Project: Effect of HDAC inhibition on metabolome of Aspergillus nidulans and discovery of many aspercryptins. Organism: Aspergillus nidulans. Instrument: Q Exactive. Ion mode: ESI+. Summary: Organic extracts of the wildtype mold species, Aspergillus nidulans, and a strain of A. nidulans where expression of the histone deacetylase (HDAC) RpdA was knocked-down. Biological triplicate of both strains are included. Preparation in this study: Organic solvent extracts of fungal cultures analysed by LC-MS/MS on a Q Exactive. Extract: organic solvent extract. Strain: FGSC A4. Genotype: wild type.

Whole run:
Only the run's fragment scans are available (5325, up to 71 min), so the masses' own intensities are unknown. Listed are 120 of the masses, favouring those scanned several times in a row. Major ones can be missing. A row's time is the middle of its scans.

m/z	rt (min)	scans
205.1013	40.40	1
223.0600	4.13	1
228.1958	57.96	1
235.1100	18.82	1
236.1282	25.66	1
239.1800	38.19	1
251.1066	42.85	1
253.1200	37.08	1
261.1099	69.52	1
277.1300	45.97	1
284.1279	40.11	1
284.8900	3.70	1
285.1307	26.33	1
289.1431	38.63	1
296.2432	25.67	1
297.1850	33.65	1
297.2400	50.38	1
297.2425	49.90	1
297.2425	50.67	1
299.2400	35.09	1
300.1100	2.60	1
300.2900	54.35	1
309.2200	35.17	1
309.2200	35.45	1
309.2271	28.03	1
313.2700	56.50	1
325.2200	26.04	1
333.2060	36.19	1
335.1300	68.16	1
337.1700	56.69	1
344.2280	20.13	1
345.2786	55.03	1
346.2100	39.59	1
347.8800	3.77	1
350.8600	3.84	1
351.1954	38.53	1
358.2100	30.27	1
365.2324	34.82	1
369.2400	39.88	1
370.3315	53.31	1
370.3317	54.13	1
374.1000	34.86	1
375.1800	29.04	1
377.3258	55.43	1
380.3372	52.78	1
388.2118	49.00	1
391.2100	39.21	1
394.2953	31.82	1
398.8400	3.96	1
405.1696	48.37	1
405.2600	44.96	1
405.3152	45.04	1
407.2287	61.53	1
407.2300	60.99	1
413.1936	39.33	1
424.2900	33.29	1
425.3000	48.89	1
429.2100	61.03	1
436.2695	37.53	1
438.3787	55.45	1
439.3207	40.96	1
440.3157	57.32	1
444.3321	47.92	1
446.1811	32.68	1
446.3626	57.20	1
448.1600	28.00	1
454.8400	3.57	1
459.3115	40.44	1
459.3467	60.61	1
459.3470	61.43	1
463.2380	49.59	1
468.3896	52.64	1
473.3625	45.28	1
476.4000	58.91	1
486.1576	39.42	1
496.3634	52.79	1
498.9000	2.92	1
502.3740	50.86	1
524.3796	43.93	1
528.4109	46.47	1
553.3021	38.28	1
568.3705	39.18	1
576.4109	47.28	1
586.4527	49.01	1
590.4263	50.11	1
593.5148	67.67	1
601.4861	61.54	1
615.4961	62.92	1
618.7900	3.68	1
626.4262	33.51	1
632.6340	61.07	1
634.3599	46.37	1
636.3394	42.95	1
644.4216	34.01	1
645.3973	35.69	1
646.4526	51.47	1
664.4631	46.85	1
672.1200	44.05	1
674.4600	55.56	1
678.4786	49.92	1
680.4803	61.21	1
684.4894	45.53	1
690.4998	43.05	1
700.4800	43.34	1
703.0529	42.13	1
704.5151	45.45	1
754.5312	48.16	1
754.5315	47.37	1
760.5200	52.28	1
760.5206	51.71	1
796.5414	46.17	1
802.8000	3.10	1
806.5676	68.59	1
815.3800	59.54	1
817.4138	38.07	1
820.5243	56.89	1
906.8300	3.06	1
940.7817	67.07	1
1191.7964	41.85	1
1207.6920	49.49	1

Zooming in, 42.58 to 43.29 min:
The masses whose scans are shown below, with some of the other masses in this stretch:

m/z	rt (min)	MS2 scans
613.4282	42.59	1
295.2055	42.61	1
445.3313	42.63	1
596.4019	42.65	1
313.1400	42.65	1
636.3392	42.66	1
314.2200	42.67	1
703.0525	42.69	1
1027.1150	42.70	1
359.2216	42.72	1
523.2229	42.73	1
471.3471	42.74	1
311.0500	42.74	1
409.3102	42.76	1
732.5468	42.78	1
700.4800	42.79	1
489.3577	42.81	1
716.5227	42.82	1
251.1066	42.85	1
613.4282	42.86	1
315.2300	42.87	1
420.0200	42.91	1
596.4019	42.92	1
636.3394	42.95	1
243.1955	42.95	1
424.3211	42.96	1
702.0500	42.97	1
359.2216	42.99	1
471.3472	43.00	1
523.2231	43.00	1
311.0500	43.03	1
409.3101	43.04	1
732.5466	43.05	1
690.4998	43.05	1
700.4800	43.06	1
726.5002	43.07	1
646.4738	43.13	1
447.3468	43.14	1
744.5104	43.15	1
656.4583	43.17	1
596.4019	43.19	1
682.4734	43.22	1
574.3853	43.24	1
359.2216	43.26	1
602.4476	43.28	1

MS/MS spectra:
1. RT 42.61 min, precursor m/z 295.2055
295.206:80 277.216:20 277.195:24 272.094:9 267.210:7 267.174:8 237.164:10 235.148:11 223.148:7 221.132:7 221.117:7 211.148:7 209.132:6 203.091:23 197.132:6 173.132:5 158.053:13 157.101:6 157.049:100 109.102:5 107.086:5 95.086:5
Best ion formula, uncertain: C21H27O+. This ion alone may not settle the call. Much of the strong signal is not assigned to this ion.

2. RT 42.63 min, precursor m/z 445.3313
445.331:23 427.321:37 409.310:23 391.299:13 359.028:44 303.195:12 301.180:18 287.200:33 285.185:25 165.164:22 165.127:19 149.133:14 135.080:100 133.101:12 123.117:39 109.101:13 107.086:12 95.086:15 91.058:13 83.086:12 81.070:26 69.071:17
Likely formula C28H44O4 ([M+H]+, ion C28H45O4+). Confidence 0.80.
Fragment ions: m/z 69.071 C5H9+ | m/z 81.070 C6H9+ | m/z 83.086 C6H11+ | m/z 95.086 C7H11+ | m/z 107.086 C8H11+ | m/z 109.101 C8H13+ | m/z 123.117 C9H15+ | m/z 133.101 C10H13+ | m/z 135.080 C9H11O+ | m/z 149.133 C11H17+ | m/z 165.127 C11H17O+ | m/z 165.164 C12H21+ | m/z 285.185 C19H25O2+ | m/z 287.200 C19H27O2+ | m/z 301.180 C19H25O3+ | m/z 303.195 C19H27O3+ | m/z 391.299 C28H39O+ | m/z 409.310 C28H41O2+ | m/z 427.321 C28H43O3+ | m/z 445.331 C28H45O4+ (precursor)

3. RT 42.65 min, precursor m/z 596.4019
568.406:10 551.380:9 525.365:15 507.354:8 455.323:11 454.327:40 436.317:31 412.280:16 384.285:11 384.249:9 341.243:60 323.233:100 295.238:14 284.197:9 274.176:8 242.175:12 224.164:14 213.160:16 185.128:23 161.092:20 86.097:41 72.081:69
Likely formula C30H53N5O7 ([M+H]+, ion C30H54N5O7+). Confidence 1.00. Class: Peptidomimetics.
Fragment ions: m/z 72.081 C4H10N+ | m/z 86.097 C5H12N+ | m/z 161.092 C6H13N2O3+ | m/z 185.128 C9H17N2O2+ | m/z 213.160 C11H21N2O2+ | m/z 224.164 C13H22NO2+ | m/z 242.175 C13H24NO3+ | m/z 284.197 C14H26N3O3+ | m/z 384.285 C20H38N3O4+ | m/z 412.280 C21H38N3O5+ | m/z 436.317 C24H42N3O4+ | m/z 454.327 C24H44N3O5+ | m/z 455.323 C23H43N4O5+ | m/z 507.354 C27H47N4O5+ | m/z 525.365 C27H49N4O6+ | m/z 551.380 C29H51N4O6+ | m/z 568.406 C29H54N5O6+

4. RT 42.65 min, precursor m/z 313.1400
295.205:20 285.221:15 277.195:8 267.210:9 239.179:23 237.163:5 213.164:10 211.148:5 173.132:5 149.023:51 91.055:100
Best ion formula, uncertain: C14H21N2O6+. The call may need more than this one scan. Confidence 0.57.
Fragment ions: m/z 91.055 C7H7+ | m/z 149.023 C8H5O3+ | m/z 173.132 C13H17+

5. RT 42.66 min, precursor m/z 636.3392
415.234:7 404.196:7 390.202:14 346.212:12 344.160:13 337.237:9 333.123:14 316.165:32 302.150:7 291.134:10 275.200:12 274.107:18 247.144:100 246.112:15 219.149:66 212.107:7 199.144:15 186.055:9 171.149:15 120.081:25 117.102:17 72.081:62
Likely formula C34H45N5O7 ([M+H]+, ion C34H46N5O7+). Confidence 0.83.
Fragment ions: m/z 72.081 C4H10N+ | m/z 117.102 C5H13N2O+ | m/z 120.081 C8H10N+ | m/z 171.149 C9H19N2O+ | m/z 186.055 C11H8NO2+ | m/z 199.144 C10H19N2O2+ | m/z 212.107 C14H14NO+ | m/z 219.149 C13H19N2O+ | m/z 246.112 C14H16NO3+ | m/z 247.144 C14H19N2O2+ | m/z 302.150 C16H20N3O3+ | m/z 316.165 C17H22N3O3+ | m/z 337.237 C20H33O4+ | m/z 344.160 C18H22N3O4+ | m/z 346.212 C19H28N3O3+ | m/z 390.202 C20H28N3O5+ | m/z 415.234 C22H31N4O4+

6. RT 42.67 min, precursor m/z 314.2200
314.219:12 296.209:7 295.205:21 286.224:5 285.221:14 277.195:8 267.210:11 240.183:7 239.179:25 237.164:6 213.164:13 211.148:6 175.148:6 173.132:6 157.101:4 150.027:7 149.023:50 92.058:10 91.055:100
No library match. No formula scored well. Low-mass fragments fit 173.132 C13H17+, 91.055 C7H7+. Often a marker: 91.055 (benzyl or tropylium); isomers are possible.

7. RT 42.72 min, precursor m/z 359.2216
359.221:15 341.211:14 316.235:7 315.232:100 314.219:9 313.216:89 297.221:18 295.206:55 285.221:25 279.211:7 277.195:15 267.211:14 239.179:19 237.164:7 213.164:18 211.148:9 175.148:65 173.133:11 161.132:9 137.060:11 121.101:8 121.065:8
Ion formula C22H31O4+; adduct and structure open. Confidence 1.00.
Fragment ions: m/z 121.065 C8H9O+ | m/z 121.101 C9H13+ | m/z 137.060 C8H9O2+ | m/z 161.132 C12H17+ | m/z 173.133 C13H17+ | m/z 175.148 C13H19+ | m/z 211.148 C16H19+ | m/z 213.164 C16H21+ | m/z 237.164 C18H21+ | m/z 239.179 C18H23+ | m/z 267.211 C20H27+ | m/z 277.195 C21H25+ | m/z 279.211 C21H27+ | m/z 285.221 C20H29O+ | m/z 295.206 C21H27O+ | m/z 297.221 C21H29O+ | m/z 313.216 C21H29O2+ | m/z 315.232 C21H31O2+ | m/z 341.211 C22H29O3+ | m/z 359.221 C22H31O4+ (precursor)

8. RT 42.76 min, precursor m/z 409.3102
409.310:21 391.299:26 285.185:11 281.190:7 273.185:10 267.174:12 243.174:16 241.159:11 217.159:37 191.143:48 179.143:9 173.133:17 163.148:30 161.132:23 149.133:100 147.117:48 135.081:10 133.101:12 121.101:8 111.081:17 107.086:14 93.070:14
Ion formula C28H41O2+; adduct and structure open. Confidence 0.99.
Fragment ions: m/z 93.070 C7H9+ | m/z 107.086 C8H11+ | m/z 111.081 C7H11O+ | m/z 121.101 C9H13+ | m/z 133.101 C10H13+ | m/z 135.081 C9H11O+ | m/z 147.117 C11H15+ | m/z 149.133 C11H17+ | m/z 161.132 C12H17+ | m/z 163.148 C12H19+ | m/z 173.133 C13H17+ | m/z 179.143 C12H19O+ | m/z 191.143 C13H19O+ | m/z 217.159 C15H21O+ | m/z 241.159 C17H21O+ | m/z 243.174 C17H23O+ | m/z 267.174 C19H23O+ | m/z 273.185 C18H25O2+ | m/z 281.190 C20H25O+ | m/z 285.185 C19H25O2+ | m/z 391.299 C28H39O+ | m/z 409.310 C28H41O2+ (precursor)

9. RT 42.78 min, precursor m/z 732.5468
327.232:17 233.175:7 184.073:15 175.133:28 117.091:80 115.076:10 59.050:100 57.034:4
C36H74O13, seen as [M+NH4]+; assigned to PPG (12), CC(O)COC(C)COC(C)COC(C)COC(C)COC(C)COC(C)COC(C)COC(C)COC(C)COC(C)COC(C)CO. Confidence 0.93.
Fragment ions: m/z 57.034 C3H5O+ | m/z 59.050 C3H7O+ | m/z 115.076 C6H11O2+ | m/z 117.091 C6H13O2+ | m/z 175.133 C9H19O3+ | m/z 233.175 C12H25O4+ | m/z 327.232 C22H31O2+
Chance of each structure for C36H74O13 [M+NH4]+: PPG (12), CC(O)COC(C)COC(C)COC(C)COC(C)COC(C)COC(C)COC(C)COC(C)COC(C)COC(C)COC(C)CO, p=93% | not listed, p=7%

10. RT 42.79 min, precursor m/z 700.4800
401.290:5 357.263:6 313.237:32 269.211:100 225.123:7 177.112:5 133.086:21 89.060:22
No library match. No formula scored well. Low-mass fragments fit 133.086 C6H13O3+, 89.060 C4H9O2+. Often a marker: 133.086 (polyethylene glycol unit), 89.060 (polyethylene glycol unit); isomers are possible.

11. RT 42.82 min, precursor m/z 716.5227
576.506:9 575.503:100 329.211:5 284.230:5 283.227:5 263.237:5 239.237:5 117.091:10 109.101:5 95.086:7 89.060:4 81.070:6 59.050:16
PE 34:2, C39H74NO8P, [M+H]+; phosphatidylethanolamine by its class-specific fragments. Sum composition; the individual chains are not resolved.
Fragment ions: m/z 59.050 C3H7O+ | m/z 81.070 C6H9+ | m/z 95.086 C7H11+ | m/z 109.101 C8H13+ | m/z 117.091 C6H13O2+ | m/z 239.237 C16H31O+ | m/z 263.237 C18H31O+ | m/z 283.227 C17H31O3+ | m/z 575.503 C37H67O4+

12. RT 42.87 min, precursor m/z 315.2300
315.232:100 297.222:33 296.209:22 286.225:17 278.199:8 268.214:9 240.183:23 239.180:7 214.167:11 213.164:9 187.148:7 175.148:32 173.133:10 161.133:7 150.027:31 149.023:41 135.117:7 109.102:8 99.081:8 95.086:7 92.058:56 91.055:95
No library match. No formula scored well. Low-mass fragments fit 173.133 C13H17+, 161.133 C12H17+, 135.117 C10H15+, 109.102 C8H13+, 99.081 C6H11O+, 95.086 C7H11+, 91.055 C7H7+. Often a marker: 91.055 (benzyl or tropylium); isomers are possible.

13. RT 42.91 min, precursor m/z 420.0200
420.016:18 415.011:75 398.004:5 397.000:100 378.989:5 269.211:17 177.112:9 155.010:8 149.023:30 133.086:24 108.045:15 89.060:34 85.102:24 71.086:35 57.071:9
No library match. No formula scored well. Low-mass fragments fit 133.086 C6H13O3+, 108.045 C6H6NO+, 89.060 C4H9O2+, 85.102 C6H13+, 71.086 C5H11+. Often a marker: 133.086 (polyethylene glycol unit), 89.060 (polyethylene glycol unit); isomers are possible.

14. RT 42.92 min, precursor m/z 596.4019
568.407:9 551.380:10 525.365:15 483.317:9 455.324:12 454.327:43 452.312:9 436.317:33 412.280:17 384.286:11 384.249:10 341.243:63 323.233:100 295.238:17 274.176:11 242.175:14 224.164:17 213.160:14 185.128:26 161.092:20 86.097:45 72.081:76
Likely formula C30H53N5O7 ([M+H]+, ion C30H54N5O7+). Confidence 1.00. Class: Peptidomimetics.
Fragment ions: m/z 72.081 C4H10N+ | m/z 86.097 C5H12N+ | m/z 161.092 C6H13N2O3+ | m/z 185.128 C9H17N2O2+ | m/z 213.160 C11H21N2O2+ | m/z 224.164 C13H22NO2+ | m/z 242.175 C13H24NO3+ | m/z 274.176 C12H24N3O4+ | m/z 295.238 C17H31N2O2+ | m/z 384.249 C19H34N3O5+ | m/z 384.286 C20H38N3O4+ | m/z 412.280 C21H38N3O5+ | m/z 436.317 C24H42N3O4+ | m/z 452.312 C24H42N3O5+ | m/z 454.327 C24H44N3O5+ | m/z 455.324 C23H43N4O5+ | m/z 483.317 C24H43N4O6+ | m/z 525.365 C27H49N4O6+ | m/z 551.380 C29H51N4O6+ | m/z 568.407 C29H54N5O6+

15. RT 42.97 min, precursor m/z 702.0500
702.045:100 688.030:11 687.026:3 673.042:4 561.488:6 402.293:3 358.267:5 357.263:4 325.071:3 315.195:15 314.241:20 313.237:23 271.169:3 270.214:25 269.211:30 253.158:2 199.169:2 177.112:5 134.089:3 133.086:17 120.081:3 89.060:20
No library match. No formula scored well. Low-mass fragments fit 133.086 C6H13O3+, 120.081 C8H10N+, 89.060 C4H9O2+. Often a marker: 133.086 (polyethylene glycol unit), 89.060 (polyethylene glycol unit); isomers are possible.

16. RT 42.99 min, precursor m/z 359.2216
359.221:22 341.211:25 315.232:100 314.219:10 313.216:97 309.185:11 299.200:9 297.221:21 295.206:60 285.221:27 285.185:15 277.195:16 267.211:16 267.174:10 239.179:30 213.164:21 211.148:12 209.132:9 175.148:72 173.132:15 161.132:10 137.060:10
Ion formula C22H31O4+; adduct and structure open. Confidence 1.00.
Fragment ions: m/z 137.060 C8H9O2+ | m/z 161.132 C12H17+ | m/z 173.132 C13H17+ | m/z 175.148 C13H19+ | m/z 209.132 C16H17+ | m/z 211.148 C16H19+ | m/z 213.164 C16H21+ | m/z 239.179 C18H23+ | m/z 267.174 C19H23O+ | m/z 267.211 C20H27+ | m/z 277.195 C21H25+ | m/z 285.185 C19H25O2+ | m/z 285.221 C20H29O+ | m/z 295.206 C21H27O+ | m/z 297.221 C21H29O+ | m/z 299.200 C20H27O2+ | m/z 309.185 C21H25O2+ | m/z 313.216 C21H29O2+ | m/z 315.232 C21H31O2+ | m/z 341.211 C22H29O3+ | m/z 359.221 C22H31O4+ (precursor)

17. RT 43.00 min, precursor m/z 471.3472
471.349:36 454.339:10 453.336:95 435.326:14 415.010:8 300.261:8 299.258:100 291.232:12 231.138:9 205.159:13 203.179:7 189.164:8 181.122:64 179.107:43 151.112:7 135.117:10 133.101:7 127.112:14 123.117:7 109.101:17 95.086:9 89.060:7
Ion formula C30H47O4+; adduct and structure open. Confidence 1.00.
Fragment ions: m/z 95.086 C7H11+ | m/z 109.101 C8H13+ | m/z 123.117 C9H15+ | m/z 127.112 C8H15O+ | m/z 133.101 C10H13+ | m/z 135.117 C10H15+ | m/z 151.112 C10H15O+ | m/z 179.107 C11H15O2+ | m/z 181.122 C11H17O2+ | m/z 189.164 C14H21+ | m/z 203.179 C15H23+ | m/z 205.159 C14H21O+ | m/z 231.138 C15H19O2+ | m/z 291.232 C19H31O2+ | m/z 299.258 C18H35O3+ | m/z 435.326 C30H43O2+ | m/z 453.336 C30H45O3+ | m/z 471.349 C30H47O4+ (precursor)

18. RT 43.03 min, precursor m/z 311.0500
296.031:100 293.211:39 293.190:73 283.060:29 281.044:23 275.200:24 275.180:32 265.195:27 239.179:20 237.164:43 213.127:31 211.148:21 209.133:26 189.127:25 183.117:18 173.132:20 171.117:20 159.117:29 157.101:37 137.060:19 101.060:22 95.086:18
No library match. No formula scored well. Low-mass fragments fit 101.060 C5H9O2+, 95.086 C7H11+.

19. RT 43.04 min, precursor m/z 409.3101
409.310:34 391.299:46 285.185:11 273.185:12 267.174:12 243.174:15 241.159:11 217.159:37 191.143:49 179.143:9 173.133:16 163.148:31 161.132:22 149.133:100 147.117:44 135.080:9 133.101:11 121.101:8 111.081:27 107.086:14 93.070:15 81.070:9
Ion formula C28H41O2+; adduct and structure open. Confidence 0.99.
Fragment ions: m/z 81.070 C6H9+ | m/z 93.070 C7H9+ | m/z 107.086 C8H11+ | m/z 111.081 C7H11O+ | m/z 121.101 C9H13+ | m/z 133.101 C10H13+ | m/z 135.080 C9H11O+ | m/z 147.117 C11H15+ | m/z 149.133 C11H17+ | m/z 161.132 C12H17+ | m/z 163.148 C12H19+ | m/z 173.133 C13H17+ | m/z 179.143 C12H19O+ | m/z 191.143 C13H19O+ | m/z 217.159 C15H21O+ | m/z 241.159 C17H21O+ | m/z 243.174 C17H23O+ | m/z 267.174 C19H23O+ | m/z 273.185 C18H25O2+ | m/z 285.185 C19H25O2+ | m/z 391.299 C28H39O+ | m/z 409.310 C28H41O2+ (precursor)

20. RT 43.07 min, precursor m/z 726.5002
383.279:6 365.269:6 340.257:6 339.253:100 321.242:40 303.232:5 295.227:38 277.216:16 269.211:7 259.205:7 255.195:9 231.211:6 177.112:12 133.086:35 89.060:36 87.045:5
Likely formula C36H68O13 ([M+NH4]+, ion C36H72NO13+). Confidence 0.83.
Fragment ions: m/z 87.045 C4H7O2+ | m/z 89.060 C4H9O2+ | m/z 133.086 C6H13O3+ | m/z 177.112 C8H17O4+ | m/z 231.211 C17H27+ | m/z 255.195 C15H27O3+ | m/z 259.205 C18H27O+ | m/z 269.211 C16H29O3+ | m/z 277.216 C18H29O2+ | m/z 295.227 C18H31O3+ | m/z 303.232 C20H31O2+ | m/z 321.242 C20H33O3+ | m/z 339.253 C20H35O4+ | m/z 365.269 C22H37O4+ | m/z 383.279 C22H39O5+

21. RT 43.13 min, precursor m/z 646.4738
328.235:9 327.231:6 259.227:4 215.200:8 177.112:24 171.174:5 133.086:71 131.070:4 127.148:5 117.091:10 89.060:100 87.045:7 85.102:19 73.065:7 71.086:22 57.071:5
Level 3: related to the [M+NH4]+ ion of Polidocanol, CCCCCCCCCCCCOCCOCCOCCOCCOCCOCCOCCOCCOCCO, with +CH2O2 (+46.0055 Da). (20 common, 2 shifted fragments) Formula C31H64O12, [M+NH4]+. The link is tentative.
Fragment ions: m/z 57.071 C4H9+ | m/z 71.086 C5H11+ | m/z 73.065 C4H9O+ | m/z 85.102 C6H13+ | m/z 87.045 C4H7O2+ | m/z 89.060 C4H9O2+ | m/z 117.091 C6H13O2+ | m/z 127.148 C9H19+ | m/z 131.070 C6H11O3+ | m/z 133.086 C6H13O3+ | m/z 177.112 C8H17O4+ | m/z 215.200 C13H27O2+

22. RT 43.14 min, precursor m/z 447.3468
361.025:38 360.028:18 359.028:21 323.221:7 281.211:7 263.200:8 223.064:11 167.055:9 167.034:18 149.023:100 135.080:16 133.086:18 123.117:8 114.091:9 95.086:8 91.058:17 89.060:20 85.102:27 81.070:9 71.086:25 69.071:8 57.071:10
Likely formula C28H46O4 ([M+H]+, ion C28H47O4+). Confidence 0.82.
Fragment ions: m/z 57.071 C4H9+ | m/z 69.071 C5H9+ | m/z 71.086 C5H11+ | m/z 81.070 C6H9+ | m/z 85.102 C6H13+ | m/z 95.086 C7H11+ | m/z 123.117 C9H15+ | m/z 135.080 C9H11O+ | m/z 149.023 C8H5O3+ | m/z 167.034 C8H7O4+ | m/z 281.211 C17H29O3+
Chance of each structure for C28H46O4 [M+H]+: C=CC(C)(C)OC(=O)CC(C)C1CCC2C3CCC4CC(O)CCC4(C)C3CC(O)C12C, p=6% | bis(2-propylheptyl) benzene-1,2-dicarboxylate, CCCCCC(CCC)COC(=O)c1ccccc1C(=O)OCC(CCC)CCCCC, p=5% | not listed, p=89%

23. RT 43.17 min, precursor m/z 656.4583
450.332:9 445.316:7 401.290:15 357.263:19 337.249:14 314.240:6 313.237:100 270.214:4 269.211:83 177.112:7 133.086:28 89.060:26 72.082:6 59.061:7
Likely formula C32H62O12 ([M+NH4]+, ion C32H66NO12+). Confidence 0.89.
Fragment ions: m/z 89.060 C4H9O2+ | m/z 133.086 C6H13O3+ | m/z 177.112 C8H17O4+ | m/z 269.211 C16H29O3+ | m/z 313.237 C18H33O4+ | m/z 357.263 C20H37O5+
Chance of each structure for C32H62O12 [M+NH4]+: O=C(O)CCCCCCCCCCCCCCC(=O)OCCOCCOCCOCCOCCOCCOCCOCCO (in silico), p=16% | not listed, p=84%

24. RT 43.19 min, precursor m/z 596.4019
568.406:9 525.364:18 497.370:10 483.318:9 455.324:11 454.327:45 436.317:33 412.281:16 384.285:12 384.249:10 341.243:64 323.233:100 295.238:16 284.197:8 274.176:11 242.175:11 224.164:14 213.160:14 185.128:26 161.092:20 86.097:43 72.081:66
Likely formula C30H53N5O7 ([M+H]+, ion C30H54N5O7+). Confidence 1.00. Class: Peptidomimetics.
Fragment ions: m/z 72.081 C4H10N+ | m/z 86.097 C5H12N+ | m/z 161.092 C6H13N2O3+ | m/z 185.128 C9H17N2O2+ | m/z 213.160 C11H21N2O2+ | m/z 224.164 C13H22NO2+ | m/z 242.175 C13H24NO3+ | m/z 274.176 C12H24N3O4+ | m/z 284.197 C14H26N3O3+ | m/z 295.238 C17H31N2O2+ | m/z 412.281 C21H38N3O5+ | m/z 436.317 C24H42N3O4+ | m/z 454.327 C24H44N3O5+ | m/z 455.324 C23H43N4O5+ | m/z 483.318 C24H43N4O6+ | m/z 497.370 C26H49N4O5+ | m/z 525.364 C27H49N4O6+

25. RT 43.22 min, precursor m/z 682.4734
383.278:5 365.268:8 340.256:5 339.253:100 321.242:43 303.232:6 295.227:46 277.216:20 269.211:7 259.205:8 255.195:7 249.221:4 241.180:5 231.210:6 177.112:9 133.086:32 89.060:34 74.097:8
Likely formula C34H64O12 ([M+NH4]+, ion C34H68NO12+). Confidence 0.88.
Fragment ions: m/z 89.060 C4H9O2+ | m/z 133.086 C6H13O3+ | m/z 177.112 C8H17O4+ | m/z 231.210 C17H27+ | m/z 249.221 C17H29O+ | m/z 269.211 C16H29O3+ | m/z 277.216 C18H29O2+ | m/z 295.227 C18H31O3+ | m/z 303.232 C20H31O2+ | m/z 321.242 C20H33O3+ | m/z 339.253 C20H35O4+ | m/z 365.268 C22H37O4+

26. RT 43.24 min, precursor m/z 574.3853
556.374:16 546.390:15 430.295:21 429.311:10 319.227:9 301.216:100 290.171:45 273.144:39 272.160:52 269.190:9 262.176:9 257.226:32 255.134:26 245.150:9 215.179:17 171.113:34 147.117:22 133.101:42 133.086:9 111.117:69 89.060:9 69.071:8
Best ion formula, uncertain: C32H52N3O6+. Confidence 0.83.
Fragment ions: m/z 69.071 C5H9+ | m/z 111.117 C8H15+ | m/z 133.101 C10H13+ | m/z 147.117 C11H15+ | m/z 171.113 C8H15N2O2+ | m/z 215.179 C16H23+ | m/z 245.150 C11H21N2O4+ | m/z 255.134 C12H19N2O4+ | m/z 257.226 C19H29+ | m/z 262.176 C11H24N3O4+ | m/z 269.190 C19H25O+ | m/z 272.160 C12H22N3O4+ | m/z 273.144 C12H21N2O5+ | m/z 290.171 C12H24N3O5+ | m/z 429.311 C26H41N2O3+ | m/z 546.390 C31H52N3O5+ | m/z 556.374 C32H50N3O5+

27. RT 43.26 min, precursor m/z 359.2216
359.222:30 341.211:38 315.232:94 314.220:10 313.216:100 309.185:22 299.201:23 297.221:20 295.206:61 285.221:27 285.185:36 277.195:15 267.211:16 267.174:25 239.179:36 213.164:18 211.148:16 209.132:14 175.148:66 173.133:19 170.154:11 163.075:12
Ion formula C22H31O4+; adduct and structure open. Confidence 1.00.
Fragment ions: m/z 163.075 C10H11O2+ | m/z 173.133 C13H17+ | m/z 175.148 C13H19+ | m/z 209.132 C16H17+ | m/z 211.148 C16H19+ | m/z 213.164 C16H21+ | m/z 239.179 C18H23+ | m/z 267.174 C19H23O+ | m/z 267.211 C20H27+ | m/z 277.195 C21H25+ | m/z 285.185 C19H25O2+ | m/z 295.206 C21H27O+ | m/z 297.221 C21H29O+ | m/z 299.201 C20H27O2+ | m/z 309.185 C21H25O2+ | m/z 313.216 C21H29O2+ | m/z 315.232 C21H31O2+ | m/z 341.211 C22H29O3+ | m/z 359.222 C22H31O4+ (precursor)

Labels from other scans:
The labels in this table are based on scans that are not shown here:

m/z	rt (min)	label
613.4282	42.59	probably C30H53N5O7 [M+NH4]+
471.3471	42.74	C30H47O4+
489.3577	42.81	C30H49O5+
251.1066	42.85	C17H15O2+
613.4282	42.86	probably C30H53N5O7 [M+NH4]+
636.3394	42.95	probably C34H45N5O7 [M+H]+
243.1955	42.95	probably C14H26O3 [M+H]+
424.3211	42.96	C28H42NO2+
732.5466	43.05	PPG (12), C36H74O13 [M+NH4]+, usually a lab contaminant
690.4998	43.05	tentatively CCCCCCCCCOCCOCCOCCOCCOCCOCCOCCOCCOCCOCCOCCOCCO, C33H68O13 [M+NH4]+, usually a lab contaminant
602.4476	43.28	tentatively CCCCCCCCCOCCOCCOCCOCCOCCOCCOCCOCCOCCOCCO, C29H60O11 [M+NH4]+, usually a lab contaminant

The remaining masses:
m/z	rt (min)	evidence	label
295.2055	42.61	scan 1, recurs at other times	tentatively C21H27O+ (the spectrum may be mixed) (perhaps background, or a peak's tail)
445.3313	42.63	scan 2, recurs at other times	probably C28H44O4 [M+H]+ (perhaps background, or a peak's tail)
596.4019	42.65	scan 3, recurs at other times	probably C30H53N5O7 [M+H]+ (perhaps background, or a peak's tail)
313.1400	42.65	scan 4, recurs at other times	tentatively C14H21N2O6+ (perhaps background, or a peak's tail)
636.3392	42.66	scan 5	probably C34H45N5O7 [M+H]+
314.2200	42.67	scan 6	unassigned
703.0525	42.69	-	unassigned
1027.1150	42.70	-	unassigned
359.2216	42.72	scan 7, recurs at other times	C22H31O4+ (perhaps background, or a peak's tail)
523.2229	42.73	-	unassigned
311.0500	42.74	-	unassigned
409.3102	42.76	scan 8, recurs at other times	C28H41O2+ (perhaps background, or a peak's tail)
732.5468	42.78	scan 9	PPG (12), C36H74O13 [M+NH4]+, usually a lab contaminant
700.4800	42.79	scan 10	unassigned
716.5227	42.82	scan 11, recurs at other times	PE 34:2, C39H74NO8P [M+H]+ (perhaps background, or a peak's tail)
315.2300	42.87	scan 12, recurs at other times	unassigned (perhaps background, or a peak's tail)
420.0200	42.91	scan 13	unassigned
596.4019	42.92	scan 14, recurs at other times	probably C30H53N5O7 [M+H]+ (perhaps background, or a peak's tail)
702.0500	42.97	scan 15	unassigned
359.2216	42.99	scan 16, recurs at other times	C22H31O4+ (perhaps background, or a peak's tail)
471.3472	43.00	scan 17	C30H47O4+
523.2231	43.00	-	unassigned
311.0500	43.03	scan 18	unassigned
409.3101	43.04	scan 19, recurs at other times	C28H41O2+ (perhaps background, or a peak's tail)
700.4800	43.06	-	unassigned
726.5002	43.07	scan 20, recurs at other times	probably C36H68O13 [M+NH4]+ (perhaps background, or a peak's tail)
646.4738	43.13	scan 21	probably C31H64O12 [M+NH4]+
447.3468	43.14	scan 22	probably C28H46O4 [M+H]+
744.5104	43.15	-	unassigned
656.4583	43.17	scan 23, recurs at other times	probably C32H62O12 [M+NH4]+ (perhaps background, or a peak's tail)
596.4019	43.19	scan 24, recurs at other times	probably C30H53N5O7 [M+H]+ (perhaps background, or a peak's tail)
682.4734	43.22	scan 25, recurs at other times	probably C34H64O12 [M+NH4]+ (perhaps background, or a peak's tail)
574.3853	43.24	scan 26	tentatively C32H52N3O6+
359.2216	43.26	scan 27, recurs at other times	C22H31O4+ (perhaps background, or a peak's tail)